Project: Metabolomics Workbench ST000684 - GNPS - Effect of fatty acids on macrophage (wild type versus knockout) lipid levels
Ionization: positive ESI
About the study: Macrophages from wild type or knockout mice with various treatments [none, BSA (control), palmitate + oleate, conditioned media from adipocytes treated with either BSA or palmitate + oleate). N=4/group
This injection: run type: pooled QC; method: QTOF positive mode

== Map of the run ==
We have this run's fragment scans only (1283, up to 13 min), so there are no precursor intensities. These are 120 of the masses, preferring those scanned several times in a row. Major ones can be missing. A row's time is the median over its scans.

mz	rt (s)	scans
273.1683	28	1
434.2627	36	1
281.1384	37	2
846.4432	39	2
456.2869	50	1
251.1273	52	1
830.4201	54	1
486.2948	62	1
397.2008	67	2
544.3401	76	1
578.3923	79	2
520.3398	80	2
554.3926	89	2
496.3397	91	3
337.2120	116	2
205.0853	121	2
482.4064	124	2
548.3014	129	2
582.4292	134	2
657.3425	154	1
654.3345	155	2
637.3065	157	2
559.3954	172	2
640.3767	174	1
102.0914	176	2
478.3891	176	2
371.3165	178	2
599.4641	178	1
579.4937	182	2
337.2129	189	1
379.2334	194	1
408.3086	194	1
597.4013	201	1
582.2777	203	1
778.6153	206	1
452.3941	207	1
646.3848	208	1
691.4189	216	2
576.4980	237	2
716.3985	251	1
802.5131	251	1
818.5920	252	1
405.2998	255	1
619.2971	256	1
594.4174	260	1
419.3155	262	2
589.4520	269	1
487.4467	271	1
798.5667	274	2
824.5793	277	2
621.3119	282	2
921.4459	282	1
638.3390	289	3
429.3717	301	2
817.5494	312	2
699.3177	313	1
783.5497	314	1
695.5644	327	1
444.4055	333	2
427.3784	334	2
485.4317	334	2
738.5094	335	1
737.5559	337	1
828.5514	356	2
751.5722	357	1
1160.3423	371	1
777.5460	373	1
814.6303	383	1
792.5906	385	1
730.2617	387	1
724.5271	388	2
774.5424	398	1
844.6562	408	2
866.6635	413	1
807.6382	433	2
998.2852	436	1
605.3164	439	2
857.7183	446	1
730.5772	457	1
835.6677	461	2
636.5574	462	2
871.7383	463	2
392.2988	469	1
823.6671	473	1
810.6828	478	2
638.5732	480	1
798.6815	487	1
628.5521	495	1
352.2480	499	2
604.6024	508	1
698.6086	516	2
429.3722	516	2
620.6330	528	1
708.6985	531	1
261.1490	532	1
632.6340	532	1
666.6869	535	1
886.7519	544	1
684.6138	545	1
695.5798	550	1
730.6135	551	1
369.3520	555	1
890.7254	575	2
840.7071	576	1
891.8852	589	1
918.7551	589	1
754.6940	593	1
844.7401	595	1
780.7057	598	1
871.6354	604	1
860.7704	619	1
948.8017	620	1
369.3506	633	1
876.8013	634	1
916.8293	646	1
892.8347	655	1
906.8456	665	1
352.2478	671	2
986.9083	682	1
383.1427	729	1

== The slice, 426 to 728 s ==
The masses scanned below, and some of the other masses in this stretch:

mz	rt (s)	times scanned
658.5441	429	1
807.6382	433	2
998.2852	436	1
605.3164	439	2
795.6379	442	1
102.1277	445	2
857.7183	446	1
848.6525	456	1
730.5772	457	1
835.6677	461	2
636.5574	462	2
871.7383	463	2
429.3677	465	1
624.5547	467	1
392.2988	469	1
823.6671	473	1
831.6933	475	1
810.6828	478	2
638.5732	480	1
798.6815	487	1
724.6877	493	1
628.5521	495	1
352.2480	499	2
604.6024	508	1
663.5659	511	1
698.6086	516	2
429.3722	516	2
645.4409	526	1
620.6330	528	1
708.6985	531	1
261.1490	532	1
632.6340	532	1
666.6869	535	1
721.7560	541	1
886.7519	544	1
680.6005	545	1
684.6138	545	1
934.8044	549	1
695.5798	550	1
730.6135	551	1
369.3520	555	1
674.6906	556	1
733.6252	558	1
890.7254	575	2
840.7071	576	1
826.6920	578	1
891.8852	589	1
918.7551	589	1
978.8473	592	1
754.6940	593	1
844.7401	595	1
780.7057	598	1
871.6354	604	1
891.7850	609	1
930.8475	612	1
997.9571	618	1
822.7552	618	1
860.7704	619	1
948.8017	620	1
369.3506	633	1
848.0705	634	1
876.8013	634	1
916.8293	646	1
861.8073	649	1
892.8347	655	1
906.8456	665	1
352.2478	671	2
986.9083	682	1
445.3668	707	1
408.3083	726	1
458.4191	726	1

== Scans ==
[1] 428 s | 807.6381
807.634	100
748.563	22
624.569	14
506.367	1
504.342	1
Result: [M+Na]+ of SM 40:2;O2, C45H89N2O6P. Confidence 0.99.
Peak assignments:
- 748.563 = C42H80NNaO6P+ loss of C3H9N
- 807.634 = C45H89N2NaO6P+ precursor

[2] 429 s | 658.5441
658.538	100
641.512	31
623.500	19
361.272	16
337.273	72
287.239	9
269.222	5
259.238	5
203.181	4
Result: Level 3: DG 18:2_20:4 | C41H68O5 | [M+NH4]+.
Peak assignments:
- 337.273 = C21H37O3+
- 361.272 = C23H37O3+
- 623.500 = C41H67O4+ loss of H2O + NH3
- 641.512 = C41H69O5+ loss of NH3
- 658.538 = C41H72NO5+ precursor

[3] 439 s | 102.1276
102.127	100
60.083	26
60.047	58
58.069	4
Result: Ion formula probably C6H16N+.

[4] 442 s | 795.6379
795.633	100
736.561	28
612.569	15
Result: C44H89N2NaO6P+; most likely C44H89N2O6P as [M+Na]+. No structure assigned. Confidence 0.95. Class: Sphingolipids.
Peak assignments:
- 736.561 = C41H80NNaO6P+ loss of C3H9N
- 795.633 = C44H89N2NaO6P+ precursor

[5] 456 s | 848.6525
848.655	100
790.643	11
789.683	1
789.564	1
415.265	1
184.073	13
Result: ether phosphatidylcholine; PC O-42:6; C50H90NO7P; [M+H]+.
Peak assignments:
- 184.073 = C5H15NO4P+
- 790.643 = C48H89NO5P+ loss of C2H2O2
- 848.655 = C50H91NO7P+ precursor

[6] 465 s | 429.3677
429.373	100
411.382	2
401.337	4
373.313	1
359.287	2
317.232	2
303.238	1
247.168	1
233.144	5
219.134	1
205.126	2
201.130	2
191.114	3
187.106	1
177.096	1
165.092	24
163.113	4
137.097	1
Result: Mass differences fit C2H4 to 401.337. Fragments with one fitting formula: 137.097 C9H13O+.

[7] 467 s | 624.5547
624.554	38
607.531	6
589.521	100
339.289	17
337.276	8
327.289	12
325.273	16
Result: C38H74NO5+; most likely C38H70O5 as [M+NH4]+. No structure assigned. Confidence 1.00. Class: Glycerolipids.
Peak assignments:
- 325.273 = C20H37O3+
- 327.289 = C20H39O3+
- 339.289 = C21H39O3+
- 589.521 = C38H69O4+ loss of H2O + NH3
- 607.531 = C38H71O5+ loss of NH3
- 624.554 = C38H74NO5+ precursor

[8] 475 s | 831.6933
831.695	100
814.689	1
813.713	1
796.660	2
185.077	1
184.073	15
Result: C47H96N2O7P+; most likely C47H95N2O7P as [M+H]+. No structure assigned. This scan alone may not settle the call. Confidence 0.85.
Peak assignments:
- 184.073 = C5H15NO4P+
- 796.660 = C47H91NO6P+ loss of H2O + NH3
- 831.695 = C47H96N2O7P+ precursor

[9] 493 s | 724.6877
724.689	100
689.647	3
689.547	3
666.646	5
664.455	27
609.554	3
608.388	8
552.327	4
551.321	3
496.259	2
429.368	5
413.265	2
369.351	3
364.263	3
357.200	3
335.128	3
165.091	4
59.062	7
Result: Mass differences fit H2O + NH3 to 689.647.

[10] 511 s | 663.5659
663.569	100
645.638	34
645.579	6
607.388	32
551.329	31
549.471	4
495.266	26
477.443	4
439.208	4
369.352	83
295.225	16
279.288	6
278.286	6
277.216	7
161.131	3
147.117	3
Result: C45H75O3+; most likely C45H74O3 as [M+H]+. No structure assigned.

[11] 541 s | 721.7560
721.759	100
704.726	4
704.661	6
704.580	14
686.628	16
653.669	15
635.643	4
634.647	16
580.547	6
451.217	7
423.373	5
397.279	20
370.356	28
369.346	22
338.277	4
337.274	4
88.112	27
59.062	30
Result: Mass differences fit NH3 to 704.726. Fragments with one fitting formula: 88.112 C5H14N+.

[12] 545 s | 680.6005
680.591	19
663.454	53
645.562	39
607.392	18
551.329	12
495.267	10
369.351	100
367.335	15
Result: C45H78NO3+; most likely C45H74O3 as [M+NH4]+. No structure assigned. Confidence 0.99. Class: Steroids and steroid derivatives.
Peak assignments:
- 367.335 = C27H43+
- 369.351 = C27H45+
- 645.562 = C45H73O2+ loss of H2O + NH3
- 680.591 = C45H78NO3+ precursor

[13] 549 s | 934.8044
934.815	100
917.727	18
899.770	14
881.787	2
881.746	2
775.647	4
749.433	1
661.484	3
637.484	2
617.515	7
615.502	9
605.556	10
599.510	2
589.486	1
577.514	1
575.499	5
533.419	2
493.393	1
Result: Composition C57H108NO8+; not identified further. This scan alone may not settle the call. Confidence 0.90.
Peak assignments:
- 533.419 = C33H57O5+
- 575.499 = C37H67O4+
- 617.515 = C39H69O5+
- 775.647 = C48H87O7+
- 899.770 = C57H103O7+ loss of H2O + NH3
- 934.815 = C57H108NO8+ precursor

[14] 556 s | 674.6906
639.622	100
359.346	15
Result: Reads as inorganic or metal-containing ion. Confidence 0.80.

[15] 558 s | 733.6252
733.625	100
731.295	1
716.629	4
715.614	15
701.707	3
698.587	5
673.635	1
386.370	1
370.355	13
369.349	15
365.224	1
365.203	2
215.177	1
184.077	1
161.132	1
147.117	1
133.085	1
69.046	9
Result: Mass differences fit H2O to 715.614, H2O + NH3 to 698.587.

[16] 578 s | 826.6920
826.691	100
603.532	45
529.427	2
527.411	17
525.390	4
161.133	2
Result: Ion formula probably C52H92NO6+.
Peak assignments:
- 161.133 = C12H17+
- 525.390 = C34H53O4+
- 527.411 = C34H55O4+
- 529.427 = C34H57O4+
- 603.532 = C39H71O4+
- 826.691 = C52H92NO6+ precursor

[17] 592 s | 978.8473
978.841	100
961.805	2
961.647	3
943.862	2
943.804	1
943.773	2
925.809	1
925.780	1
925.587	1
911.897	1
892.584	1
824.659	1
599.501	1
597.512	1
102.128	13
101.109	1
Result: Ion formula probably C63H112NO6+. Confidence 0.76.
Peak assignments:
- 599.501 = C39H67O4+
- 943.804 = C63H107O5+ loss of H2O + NH3
- 978.841 = C63H112NO6+ precursor

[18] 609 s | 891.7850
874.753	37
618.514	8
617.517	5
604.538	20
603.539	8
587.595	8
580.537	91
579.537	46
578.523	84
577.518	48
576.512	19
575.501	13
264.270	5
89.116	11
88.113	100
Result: Mass differences fit NH3 to 874.753. Fragments with one fitting formula: 88.113 C5H14N+.

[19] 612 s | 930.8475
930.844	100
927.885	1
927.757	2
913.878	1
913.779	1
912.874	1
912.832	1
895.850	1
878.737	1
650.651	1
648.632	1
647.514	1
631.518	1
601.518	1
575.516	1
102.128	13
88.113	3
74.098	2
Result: Fragments with one fitting formula: 102.128 C6H16N+, 88.113 C5H14N+.

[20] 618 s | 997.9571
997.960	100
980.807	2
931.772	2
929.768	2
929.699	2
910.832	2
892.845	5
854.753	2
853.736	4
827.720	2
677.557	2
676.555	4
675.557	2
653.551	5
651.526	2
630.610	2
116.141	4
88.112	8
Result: Fragments with one fitting formula: 88.112 C5H14N+.

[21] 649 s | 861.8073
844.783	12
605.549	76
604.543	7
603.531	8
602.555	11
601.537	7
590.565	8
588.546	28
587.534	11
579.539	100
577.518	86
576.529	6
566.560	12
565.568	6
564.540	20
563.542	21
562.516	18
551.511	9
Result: Ion formula probably C55H106NO5+. What was isolated is the M+1 isotope of that ion. Confidence 0.81.

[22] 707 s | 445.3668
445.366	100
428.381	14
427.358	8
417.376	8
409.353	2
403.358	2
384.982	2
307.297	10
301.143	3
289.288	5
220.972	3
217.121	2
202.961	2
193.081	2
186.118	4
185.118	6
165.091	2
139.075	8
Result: Ion formula probably C29H49O3+.

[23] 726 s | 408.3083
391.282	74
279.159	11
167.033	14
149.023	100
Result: C24H42NO4+; most likely C24H38O4 as [M+NH4]+. No structure assigned. Confidence 0.87. Class: Benzene and substituted derivatives.
Peak assignments:
- 149.023 = C8H5O3+
- 167.033 = C8H7O4+
- 279.159 = C16H23O4+
- 391.282 = C24H39O4+ loss of NH3

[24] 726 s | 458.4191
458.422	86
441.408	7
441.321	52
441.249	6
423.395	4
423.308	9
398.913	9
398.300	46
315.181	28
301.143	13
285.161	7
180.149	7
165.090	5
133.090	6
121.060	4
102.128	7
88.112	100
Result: Fragments with one fitting formula: 102.128 C6H16N+, 88.112 C5H14N+.

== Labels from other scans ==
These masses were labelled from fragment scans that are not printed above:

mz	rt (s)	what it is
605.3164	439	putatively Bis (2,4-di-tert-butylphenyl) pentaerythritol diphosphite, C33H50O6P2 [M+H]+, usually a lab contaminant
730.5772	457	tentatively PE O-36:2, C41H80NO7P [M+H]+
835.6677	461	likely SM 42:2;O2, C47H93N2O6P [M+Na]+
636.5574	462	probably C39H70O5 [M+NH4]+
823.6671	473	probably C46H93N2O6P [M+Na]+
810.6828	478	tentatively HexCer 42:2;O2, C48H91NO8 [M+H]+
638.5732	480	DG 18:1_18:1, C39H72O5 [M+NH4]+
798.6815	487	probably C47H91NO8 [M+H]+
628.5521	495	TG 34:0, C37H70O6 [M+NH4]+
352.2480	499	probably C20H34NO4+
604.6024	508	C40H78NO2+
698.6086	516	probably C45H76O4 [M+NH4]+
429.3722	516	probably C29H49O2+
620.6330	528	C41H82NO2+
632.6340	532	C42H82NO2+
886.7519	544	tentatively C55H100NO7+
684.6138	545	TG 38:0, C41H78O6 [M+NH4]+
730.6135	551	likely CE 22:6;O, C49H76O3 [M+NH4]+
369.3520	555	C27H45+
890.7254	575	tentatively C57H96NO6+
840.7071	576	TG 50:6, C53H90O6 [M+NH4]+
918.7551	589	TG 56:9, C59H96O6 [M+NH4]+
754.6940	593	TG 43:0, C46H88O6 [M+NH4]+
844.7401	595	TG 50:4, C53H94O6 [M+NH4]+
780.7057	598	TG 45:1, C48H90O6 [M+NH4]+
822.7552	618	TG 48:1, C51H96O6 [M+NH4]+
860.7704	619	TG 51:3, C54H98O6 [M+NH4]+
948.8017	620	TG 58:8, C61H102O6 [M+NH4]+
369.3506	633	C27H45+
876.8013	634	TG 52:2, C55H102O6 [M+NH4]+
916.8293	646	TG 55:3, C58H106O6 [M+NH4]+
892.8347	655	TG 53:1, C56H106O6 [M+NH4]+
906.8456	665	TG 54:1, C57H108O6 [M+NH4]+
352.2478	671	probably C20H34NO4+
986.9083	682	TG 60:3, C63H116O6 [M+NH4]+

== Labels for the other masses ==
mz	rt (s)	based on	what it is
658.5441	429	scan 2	DG 18:2_20:4, C41H68O5 [M+NH4]+
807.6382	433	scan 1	SM 40:2;O2, C45H89N2O6P [M+Na]+
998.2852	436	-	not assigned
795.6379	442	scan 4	probably C44H89N2O6P [M+Na]+
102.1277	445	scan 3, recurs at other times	tentatively C6H16N+ (perhaps background, or a peak's tail)
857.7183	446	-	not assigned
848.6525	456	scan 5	PC O-42:6, C50H90NO7P [M+H]+
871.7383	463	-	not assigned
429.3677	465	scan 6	not assigned
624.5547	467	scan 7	probably C38H70O5 [M+NH4]+
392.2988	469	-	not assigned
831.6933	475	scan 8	probably C47H95N2O7P [M+H]+
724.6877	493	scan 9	not assigned
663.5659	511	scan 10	probably C45H74O3 [M+H]+
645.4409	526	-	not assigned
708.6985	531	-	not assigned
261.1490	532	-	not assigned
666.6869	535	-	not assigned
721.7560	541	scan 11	not assigned
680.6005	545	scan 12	probably C45H74O3 [M+NH4]+
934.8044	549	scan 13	probably C57H108NO8+
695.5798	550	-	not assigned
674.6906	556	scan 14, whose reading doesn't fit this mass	not assigned
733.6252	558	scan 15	not assigned
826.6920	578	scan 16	tentatively C52H92NO6+
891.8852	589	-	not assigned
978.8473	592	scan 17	tentatively C63H112NO6+
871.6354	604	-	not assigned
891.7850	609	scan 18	not assigned
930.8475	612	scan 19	not assigned
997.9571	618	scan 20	not assigned
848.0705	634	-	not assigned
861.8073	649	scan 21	perhaps an isotope peak of C55H106NO5+
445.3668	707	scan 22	tentatively C29H49O3+
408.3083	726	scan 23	probably C24H38O4 [M+NH4]+
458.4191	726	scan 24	not assigned